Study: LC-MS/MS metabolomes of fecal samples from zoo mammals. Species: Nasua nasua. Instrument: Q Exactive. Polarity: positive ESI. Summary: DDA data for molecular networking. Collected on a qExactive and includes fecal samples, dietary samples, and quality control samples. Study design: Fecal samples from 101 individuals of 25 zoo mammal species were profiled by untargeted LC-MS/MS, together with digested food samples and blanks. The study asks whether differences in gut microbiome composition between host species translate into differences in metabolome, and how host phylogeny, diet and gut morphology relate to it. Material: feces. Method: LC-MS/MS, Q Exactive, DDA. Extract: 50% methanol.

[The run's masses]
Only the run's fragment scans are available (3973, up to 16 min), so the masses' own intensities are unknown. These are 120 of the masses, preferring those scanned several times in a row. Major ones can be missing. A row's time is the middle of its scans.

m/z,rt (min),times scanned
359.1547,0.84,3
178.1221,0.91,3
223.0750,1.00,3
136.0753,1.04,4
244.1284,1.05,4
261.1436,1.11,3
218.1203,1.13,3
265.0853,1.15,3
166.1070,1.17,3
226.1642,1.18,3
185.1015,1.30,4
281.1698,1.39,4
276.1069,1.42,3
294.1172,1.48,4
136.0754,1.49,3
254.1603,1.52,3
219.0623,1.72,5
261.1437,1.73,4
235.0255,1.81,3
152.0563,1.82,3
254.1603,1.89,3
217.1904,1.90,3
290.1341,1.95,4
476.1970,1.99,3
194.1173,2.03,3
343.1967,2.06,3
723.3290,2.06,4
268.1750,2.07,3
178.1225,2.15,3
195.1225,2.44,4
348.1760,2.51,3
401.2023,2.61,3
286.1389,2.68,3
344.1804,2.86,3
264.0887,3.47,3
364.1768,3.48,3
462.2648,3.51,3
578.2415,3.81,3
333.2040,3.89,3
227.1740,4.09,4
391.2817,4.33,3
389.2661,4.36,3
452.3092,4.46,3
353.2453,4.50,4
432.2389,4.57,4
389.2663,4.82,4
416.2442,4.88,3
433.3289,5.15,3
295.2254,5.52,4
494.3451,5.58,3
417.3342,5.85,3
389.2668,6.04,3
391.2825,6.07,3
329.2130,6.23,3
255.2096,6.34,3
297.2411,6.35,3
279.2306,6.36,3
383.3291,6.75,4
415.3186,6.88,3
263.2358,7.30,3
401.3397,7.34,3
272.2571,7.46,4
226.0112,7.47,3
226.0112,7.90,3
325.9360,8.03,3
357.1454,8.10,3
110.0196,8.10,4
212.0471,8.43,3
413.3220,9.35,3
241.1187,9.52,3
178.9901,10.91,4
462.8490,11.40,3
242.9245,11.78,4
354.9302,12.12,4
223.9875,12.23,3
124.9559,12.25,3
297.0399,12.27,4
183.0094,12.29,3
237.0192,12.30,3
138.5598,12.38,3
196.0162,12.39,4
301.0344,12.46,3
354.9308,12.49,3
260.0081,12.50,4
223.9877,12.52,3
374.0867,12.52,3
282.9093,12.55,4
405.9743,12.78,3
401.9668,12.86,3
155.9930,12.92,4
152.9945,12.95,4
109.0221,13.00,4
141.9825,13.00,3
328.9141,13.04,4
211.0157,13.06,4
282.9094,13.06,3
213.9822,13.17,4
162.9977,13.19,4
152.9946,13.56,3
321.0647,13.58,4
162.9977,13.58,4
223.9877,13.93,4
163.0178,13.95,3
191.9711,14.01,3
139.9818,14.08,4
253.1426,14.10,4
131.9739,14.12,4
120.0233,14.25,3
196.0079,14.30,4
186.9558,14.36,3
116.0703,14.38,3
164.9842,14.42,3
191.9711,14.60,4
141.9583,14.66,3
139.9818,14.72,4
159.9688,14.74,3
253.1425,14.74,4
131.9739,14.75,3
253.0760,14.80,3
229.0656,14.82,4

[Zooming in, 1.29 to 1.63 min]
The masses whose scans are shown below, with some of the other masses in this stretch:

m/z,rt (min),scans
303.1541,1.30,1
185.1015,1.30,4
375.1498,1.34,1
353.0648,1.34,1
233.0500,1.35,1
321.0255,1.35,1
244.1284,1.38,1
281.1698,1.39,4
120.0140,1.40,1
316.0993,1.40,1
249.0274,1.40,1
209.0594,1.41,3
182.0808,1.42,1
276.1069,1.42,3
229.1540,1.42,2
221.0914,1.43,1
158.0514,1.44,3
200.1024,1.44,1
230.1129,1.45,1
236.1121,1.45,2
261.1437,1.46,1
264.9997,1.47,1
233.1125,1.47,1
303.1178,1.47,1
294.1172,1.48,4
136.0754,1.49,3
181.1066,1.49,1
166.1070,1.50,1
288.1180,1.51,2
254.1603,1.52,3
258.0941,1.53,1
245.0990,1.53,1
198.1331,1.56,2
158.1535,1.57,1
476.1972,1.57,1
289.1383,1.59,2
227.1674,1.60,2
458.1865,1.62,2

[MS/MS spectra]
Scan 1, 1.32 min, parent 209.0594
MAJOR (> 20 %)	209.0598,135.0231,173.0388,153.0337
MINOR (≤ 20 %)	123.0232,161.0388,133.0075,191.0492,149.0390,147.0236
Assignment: Formula only (level 4): ion C14H9O2+; adduct uncertain.

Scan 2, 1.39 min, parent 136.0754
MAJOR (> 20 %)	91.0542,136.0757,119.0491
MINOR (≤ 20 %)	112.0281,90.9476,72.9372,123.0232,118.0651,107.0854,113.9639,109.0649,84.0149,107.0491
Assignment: Composition C8H10NO+; not identified further. Possibly formed in the source. Confidence 1.00.
Assigned peaks: 91.0542 = C7H7+ (loss of CH3NO); 109.0649 = C7H9O+ (loss of HCN); 118.0651 = C8H8N+ (loss of H2O); 119.0491 = C8H7O+ (loss of NH3); 136.0757 = C8H10NO+ (precursor)

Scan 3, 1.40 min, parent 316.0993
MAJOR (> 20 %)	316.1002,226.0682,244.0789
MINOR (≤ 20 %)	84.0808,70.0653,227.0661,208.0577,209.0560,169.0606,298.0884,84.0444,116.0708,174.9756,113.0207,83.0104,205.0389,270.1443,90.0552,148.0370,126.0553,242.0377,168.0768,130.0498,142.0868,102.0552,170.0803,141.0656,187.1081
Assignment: Level 3: C11H19NO8 | [M+Na]+ | N-Acetylmuramic Acid or isomer | CC(O)=NC1C(O)OC(CO)C(O)C1OC(C)C(=O)O.
Assigned peaks: 83.0104 = C2H4NaO2+; 84.0444 = C4H6NO+; 113.0207 = C3H6NaO3+; 126.0553 = C6H8NO2+; 148.0370 = C6H7NNaO2+; 208.0577 = C8H11NNaO4+; 226.0682 = C8H13NNaO5+ (loss of C3H6O3); 244.0789 = C8H15NNaO6+ (loss of C3H4O2); 298.0884 = C11H17NNaO7+ (loss of H2O); 316.1002 = C11H19NNaO8+ (precursor)

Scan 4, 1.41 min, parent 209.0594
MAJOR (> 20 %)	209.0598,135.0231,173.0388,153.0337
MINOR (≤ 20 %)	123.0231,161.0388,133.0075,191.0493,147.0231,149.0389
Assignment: Precursor ion composition C14H9O2+; no structure assigned.

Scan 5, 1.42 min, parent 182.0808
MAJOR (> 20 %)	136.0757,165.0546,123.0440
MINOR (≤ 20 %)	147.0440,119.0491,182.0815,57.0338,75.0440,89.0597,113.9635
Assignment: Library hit: Tyrosine; C9H11NO3; [M+H]+; NC(Cc1ccc(O)cc1)C(=O)O.
Assigned peaks: 119.0491 = C8H7O+ (loss of CH5NO2); 123.0440 = C7H7O2+ (loss of C2H5NO); 136.0757 = C8H10NO+ (loss of CH2O2); 147.0440 = C9H7O2+ (loss of H2O + NH3); 165.0546 = C9H9O3+ (loss of NH3); 182.0815 = C9H12NO3+ (precursor)

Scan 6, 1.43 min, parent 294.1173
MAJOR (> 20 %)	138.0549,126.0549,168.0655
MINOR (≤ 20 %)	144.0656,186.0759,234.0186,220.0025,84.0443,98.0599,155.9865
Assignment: Comes out with scan 3, and the two masses fit one molecule, C11H19NO8, as [M+Na]+ there and [M+H]+ here. Neutral formula C11H19NO8 ([M+H]+); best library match N-Acetylmuramic Acid, SMILES CC(O)=NC1C(O)OC(CO)C(O)C1OC(C)C(=O)O.
Assigned peaks: 84.0443 = C4H6NO+; 98.0599 = C5H8NO+; 126.0549 = C6H8NO2+; 138.0549 = C7H8NO2+; 144.0656 = C6H10NO3+; 168.0655 = C8H10NO3+; 186.0759 = C8H12NO4+

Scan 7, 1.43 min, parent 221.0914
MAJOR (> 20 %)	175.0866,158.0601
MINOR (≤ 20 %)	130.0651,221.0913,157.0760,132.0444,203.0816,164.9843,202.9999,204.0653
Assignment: Likely formula C11H12N2O3 ([M+H]+, ion C11H13N2O3+). Confidence 0.96. Likely class: Indoles and derivatives.
Possible structures for C11H12N2O3 [M+H]+ (probability): 0.50 Oxindolylalanine, NC(CC1C(=O)Nc2ccccc21)C(=O)O; 0.04 O=C(O)C1CC2c3ccccc3NOC2N1; 0.04 2-(3-amino-2-oxo-3,4-dihydro-1H-quinolin-4-yl)acetic acid, NC1C(=O)Nc2ccccc2C1CC(=O)O; 0.03 O=C(O)C1CC2(O)c3ccccc3NC2N1; 0.39 something else
Assigned peaks: 130.0651 = C9H8N+ (loss of C2H5NO3); 132.0444 = C8H6NO+ (loss of C3H7NO2); 157.0760 = C10H9N2+ (loss of CH2O2 + H2O); 158.0601 = C10H8NO+ (loss of CH5NO2); 175.0866 = C10H11N2O+ (loss of CH2O2); 203.0816 = C11H11N2O2+ (loss of H2O); 204.0653 = C11H10NO3+ (loss of NH3); 221.0913 = C11H13N2O3+ (precursor)

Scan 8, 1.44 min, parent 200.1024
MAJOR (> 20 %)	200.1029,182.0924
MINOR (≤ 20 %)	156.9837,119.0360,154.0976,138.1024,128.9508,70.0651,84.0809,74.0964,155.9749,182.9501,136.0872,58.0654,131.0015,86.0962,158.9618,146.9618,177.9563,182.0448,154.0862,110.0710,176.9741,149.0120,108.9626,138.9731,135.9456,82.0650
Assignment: Ion formula probably C8H14N3O3+. Confidence 0.57.
Assigned peaks: 58.0654 = C3H8N+; 70.0651 = C4H8N+; 74.0964 = C4H12N+; 82.0650 = C5H8N+; 84.0809 = C5H10N+; 86.0962 = C5H12N+; 110.0710 = C5H8N3+ (loss of C3H6O3); 119.0360 = C7H5NO+•; 136.0872 = C7H10N3+ (loss of CH2O2 + H2O); 138.1024 = C7H12N3+ (loss of CH2O3); 154.0976 = C7H12N3O+ (loss of CH2O2); 182.0924 = C8H12N3O2+ (loss of H2O); 200.1029 = C8H14N3O3+ (precursor)

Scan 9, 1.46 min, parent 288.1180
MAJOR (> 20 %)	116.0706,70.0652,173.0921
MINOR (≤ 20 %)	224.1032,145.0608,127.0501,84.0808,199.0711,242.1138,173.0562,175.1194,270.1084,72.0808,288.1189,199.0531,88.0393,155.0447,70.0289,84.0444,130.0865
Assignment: Likely formula C11H17N3O6 ([M+H]+, ion C11H18N3O6+). Confidence 0.97.
Possible structures for C11H17N3O6 [M+H]+ (probability): 0.27 Asp-Gly-Pro, NC(CC(=O)O)C(=O)NCC(=O)N1CCCC1C(=O)O; 0.09 NC(CC(=O)NCC(=O)N1CCCC1C(=O)O)C(=O)O (in silico); 0.64 something else
Assigned peaks: 70.0652 = C4H8N+; 84.0808 = C5H10N+; 116.0706 = C5H10NO2+; 127.0501 = C5H7N2O2+; 145.0608 = C5H9N2O3+; 173.0562 = C6H9N2O4+; 173.0921 = C7H13N2O3+; 199.0711 = C8H11N2O4+ (loss of C3H7NO2); 224.1032 = C10H14N3O3+ (loss of CH2O2 + H2O); 242.1138 = C10H16N3O4+ (loss of CH2O2); 270.1084 = C11H16N3O5+ (loss of H2O); 288.1189 = C11H18N3O6+ (precursor)

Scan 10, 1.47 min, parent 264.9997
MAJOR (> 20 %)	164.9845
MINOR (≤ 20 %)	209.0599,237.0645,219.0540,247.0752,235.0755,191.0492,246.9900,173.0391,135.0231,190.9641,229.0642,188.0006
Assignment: Tentative formulas, best first: C8H9O8S+ 0.20.

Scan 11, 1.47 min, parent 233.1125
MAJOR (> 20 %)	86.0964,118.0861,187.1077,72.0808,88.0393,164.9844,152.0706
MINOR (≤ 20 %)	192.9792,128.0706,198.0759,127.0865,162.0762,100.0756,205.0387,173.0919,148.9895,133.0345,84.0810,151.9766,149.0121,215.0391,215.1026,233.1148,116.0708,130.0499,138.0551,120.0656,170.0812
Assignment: Likely formula C9H16N2O5 ([M+H]+, ion C9H17N2O5+). Confidence 0.94.
Possible structures for C9H16N2O5 [M+H]+ (probability): 0.18 Aspartyl-Valine, CC(C)C(NC(=O)C(N)CC(=O)O)C(=O)O; 0.82 something else
Assigned peaks: 72.0808 = C4H10N+; 84.0810 = C5H10N+; 86.0964 = C5H12N+; 88.0393 = C3H6NO2+; 100.0756 = C5H10NO+; 116.0708 = C5H10NO2+; 118.0861 = C5H12NO2+; 120.0656 = C4H10NO3+; 127.0865 = C6H11N2O+; 128.0706 = C6H10NO2+; 130.0499 = C5H8NO3+; 138.0551 = C7H8NO2+; 152.0706 = C8H10NO2+; 162.0762 = C6H12NO4+ (loss of C3H5NO); 170.0812 = C8H12NO3+ (loss of CH5NO2); 173.0919 = C7H13N2O3+ (loss of C2H4O2); 187.1077 = C8H15N2O3+ (loss of CH2O2); 198.0759 = C9H12NO4+ (loss of H2O + NH3); 215.1026 = C9H15N2O4+ (loss of H2O); 233.1148 = C9H17N2O5+ (precursor)

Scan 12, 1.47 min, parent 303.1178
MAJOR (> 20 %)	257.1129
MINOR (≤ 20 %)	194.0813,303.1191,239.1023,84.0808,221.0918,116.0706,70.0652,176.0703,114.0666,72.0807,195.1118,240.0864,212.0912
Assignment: Likely formula C12H18N2O7 ([M+H]+, ion C12H19N2O7+). Confidence 0.85. Likely class: Carboxylic acids and derivatives.
Possible structures for C12H18N2O7 [M+H]+ (probability): 0.08 NC(CCCCN1C(=O)CC(O)(CC(=O)O)C1=O)C(=O)O; 0.04 6-amino-4-(2-amino-2-carboxyethyl)-5-oxonon-3-enedioic acid, NC(CC(=CCC(=O)O)C(=O)C(N)CCC(=O)O)C(=O)O; 0.04 NC(CCCCNC(=O)CC(=CC(=O)O)C(=O)O)C(=O)O (in silico); 0.03 NC(CCCCNC(=O)C(=CC(=O)O)CC(=O)O)C(=O)O (in silico); 0.81 something else
Assigned peaks: 70.0652 = C4H8N+; 84.0808 = C5H10N+; 116.0706 = C5H10NO2+; 176.0703 = C10H10NO2+; 194.0813 = C10H12NO3+; 221.0918 = C11H13N2O3+; 239.1023 = C11H15N2O4+ (loss of CH2O2 + H2O); 257.1129 = C11H17N2O5+ (loss of CH2O2); 303.1191 = C12H19N2O7+ (precursor)

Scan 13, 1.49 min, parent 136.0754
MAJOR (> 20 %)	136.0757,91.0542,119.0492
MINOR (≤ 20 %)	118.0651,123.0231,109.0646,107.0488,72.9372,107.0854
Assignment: Composition C8H10NO+; not identified further. Confidence 1.00.
Assigned peaks: 91.0542 = C7H7+ (loss of CH3NO); 118.0651 = C8H8N+ (loss of H2O); 119.0492 = C8H7O+ (loss of NH3); 136.0757 = C8H10NO+ (precursor)

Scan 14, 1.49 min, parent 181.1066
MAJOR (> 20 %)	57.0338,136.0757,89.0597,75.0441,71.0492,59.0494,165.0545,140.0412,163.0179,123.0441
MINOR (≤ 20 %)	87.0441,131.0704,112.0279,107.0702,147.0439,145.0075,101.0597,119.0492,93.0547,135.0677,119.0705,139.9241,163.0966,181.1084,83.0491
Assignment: Likely formula C7H16O5 ([M+H]+, ion C7H17O5+). Confidence 0.95.
Possible structures for C7H16O5 [M+H]+ (probability): 0.11 3-(2-hydroxy-3-methoxypropoxy)propane-1,2-diol, COCC(O)COCC(O)CO; 0.08 3-[(2S)-3-hydroxy-2-methoxypropoxy]propane-1,2-diol, COC(CO)COCC(O)CO; 0.03 COCC(CO)OC(CO)CO (in silico); 0.78 something else
Assigned peaks: 57.0338 = C3H5O+; 59.0494 = C3H7O+; 71.0492 = C4H7O+; 75.0441 = C3H7O2+; 87.0441 = C4H7O2+; 89.0597 = C4H9O2+ (loss of C3H8O3); 93.0547 = C3H9O3+ (loss of C4H8O2); 101.0597 = C5H9O2+; 107.0702 = C4H11O3+ (loss of C3H6O2); 119.0705 = C5H11O3+ (loss of C2H6O2); 131.0704 = C6H11O3+; 163.0966 = C7H15O4+ (loss of H2O); 181.1084 = C7H17O5+ (precursor)

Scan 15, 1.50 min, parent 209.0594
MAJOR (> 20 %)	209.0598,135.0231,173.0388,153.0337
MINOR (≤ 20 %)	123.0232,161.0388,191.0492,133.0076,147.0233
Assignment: Precursor ion composition C14H9O2+; no structure assigned.

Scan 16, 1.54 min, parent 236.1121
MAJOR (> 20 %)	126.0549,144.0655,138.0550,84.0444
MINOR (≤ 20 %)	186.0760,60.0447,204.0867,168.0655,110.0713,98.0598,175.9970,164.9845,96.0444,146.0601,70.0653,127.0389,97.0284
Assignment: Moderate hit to Methyl 2-acetamido-2-deoxy-beta-D-glucopyranoside, COC1OC(CO)C(O)C(O)C1NC(C)=O; C9H17NO6 as [M+H]+. The formula is firmer than the structure.
Assigned peaks: 84.0444 = C4H6NO+; 96.0444 = C5H6NO+; 126.0549 = C6H8NO2+; 138.0550 = C7H8NO2+; 144.0655 = C6H10NO3+ (loss of C3H8O3); 168.0655 = C8H10NO3+; 186.0760 = C8H12NO4+; 204.0867 = C8H14NO5+ (loss of CH4O)

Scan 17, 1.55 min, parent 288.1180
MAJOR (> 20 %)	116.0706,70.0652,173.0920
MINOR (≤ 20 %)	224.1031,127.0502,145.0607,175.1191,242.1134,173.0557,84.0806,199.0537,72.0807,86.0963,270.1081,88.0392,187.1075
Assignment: Likely formula C11H17N3O6 ([M+H]+, ion C11H18N3O6+). Confidence 0.98.
Possible structures for C11H17N3O6 [M+H]+ (probability): 0.27 Asp-Gly-Pro, NC(CC(=O)O)C(=O)NCC(=O)N1CCCC1C(=O)O; 0.09 NC(CC(=O)NCC(=O)N1CCCC1C(=O)O)C(=O)O (in silico); 0.64 something else
Assigned peaks: 70.0652 = C4H8N+; 84.0806 = C5H10N+; 116.0706 = C5H10NO2+; 127.0502 = C5H7N2O2+; 145.0607 = C5H9N2O3+; 173.0557 = C6H9N2O4+; 173.0920 = C7H13N2O3+; 224.1031 = C10H14N3O3+ (loss of CH2O2 + H2O); 242.1134 = C10H16N3O4+ (loss of CH2O2)

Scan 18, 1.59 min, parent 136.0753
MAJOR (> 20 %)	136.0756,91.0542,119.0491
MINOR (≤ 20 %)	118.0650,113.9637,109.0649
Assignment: Composition C8H10NO+; not identified further. Confidence 1.00.
Assigned peaks: 91.0542 = C7H7+ (loss of CH3NO); 118.0650 = C8H8N+ (loss of H2O); 119.0491 = C8H7O+ (loss of NH3); 136.0756 = C8H10NO+ (precursor)

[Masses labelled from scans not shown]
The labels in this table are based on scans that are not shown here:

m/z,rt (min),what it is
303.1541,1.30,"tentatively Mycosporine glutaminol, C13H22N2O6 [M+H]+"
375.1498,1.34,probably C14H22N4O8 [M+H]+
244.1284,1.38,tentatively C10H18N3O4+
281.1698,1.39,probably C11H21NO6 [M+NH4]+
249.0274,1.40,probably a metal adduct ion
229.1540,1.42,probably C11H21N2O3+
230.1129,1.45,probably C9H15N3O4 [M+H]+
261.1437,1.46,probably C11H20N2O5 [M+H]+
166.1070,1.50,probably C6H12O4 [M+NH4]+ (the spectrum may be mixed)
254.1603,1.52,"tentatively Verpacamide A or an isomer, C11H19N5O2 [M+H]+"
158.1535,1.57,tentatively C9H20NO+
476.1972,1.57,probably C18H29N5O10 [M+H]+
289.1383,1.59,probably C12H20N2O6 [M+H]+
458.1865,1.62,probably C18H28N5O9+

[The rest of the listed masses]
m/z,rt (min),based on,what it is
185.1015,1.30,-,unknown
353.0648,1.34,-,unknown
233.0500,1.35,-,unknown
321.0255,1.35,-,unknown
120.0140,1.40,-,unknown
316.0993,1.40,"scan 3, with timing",probably [M+Na]+ of the molecule that gives 294.1172 (putatively N-Acetylmuramic Acid)
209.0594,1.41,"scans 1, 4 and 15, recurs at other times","C14H9O2+ (perhaps background, or a peak's tail)"
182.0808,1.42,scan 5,"putatively Tyrosine, C9H11NO3 [M+H]+"
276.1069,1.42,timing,probably [M+H-H2O]+ of the molecule that gives 294.1172 (putatively N-Acetylmuramic Acid)
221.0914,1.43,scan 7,probably C11H12N2O3 [M+H]+
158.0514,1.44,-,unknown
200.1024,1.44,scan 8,tentatively C8H14N3O3+
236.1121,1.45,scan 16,"tentatively Methyl 2-acetamido-2-deoxy-beta-D-glucopyranoside or an isomer, C9H17NO6 [M+H]+"
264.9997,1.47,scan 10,unknown
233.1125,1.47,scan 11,probably C9H16N2O5 [M+H]+
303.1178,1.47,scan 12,probably C12H18N2O7 [M+H]+
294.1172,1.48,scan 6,"putatively N-Acetylmuramic Acid, C11H19NO8 [M+H]+"
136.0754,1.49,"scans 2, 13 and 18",C8H10NO+
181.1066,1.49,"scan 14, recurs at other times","probably C7H16O5 [M+H]+ (perhaps background, or a peak's tail)"
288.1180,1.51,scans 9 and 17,probably C11H17N3O6 [M+H]+
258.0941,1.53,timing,probably [M+Na]+ of the molecule that gives 236.1121 (C9H17NO6)
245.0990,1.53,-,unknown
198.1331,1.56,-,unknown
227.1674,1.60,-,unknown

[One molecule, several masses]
- At 1.45 min, 2 masses probably come from one molecule, tentatively Methyl 2-acetamido-2-deoxy-beta-D-glucopyranoside or an isomer (C9H17NO6): 236.1121 [M+H]+ and 258.0941 [M+Na]+.
- At 1.48 min, 3 masses probably come from one molecule, putatively N-Acetylmuramic Acid (C11H19NO8): 294.1172 [M+H]+, 316.0993 [M+Na]+ and 276.1069 [M+H-H2O]+.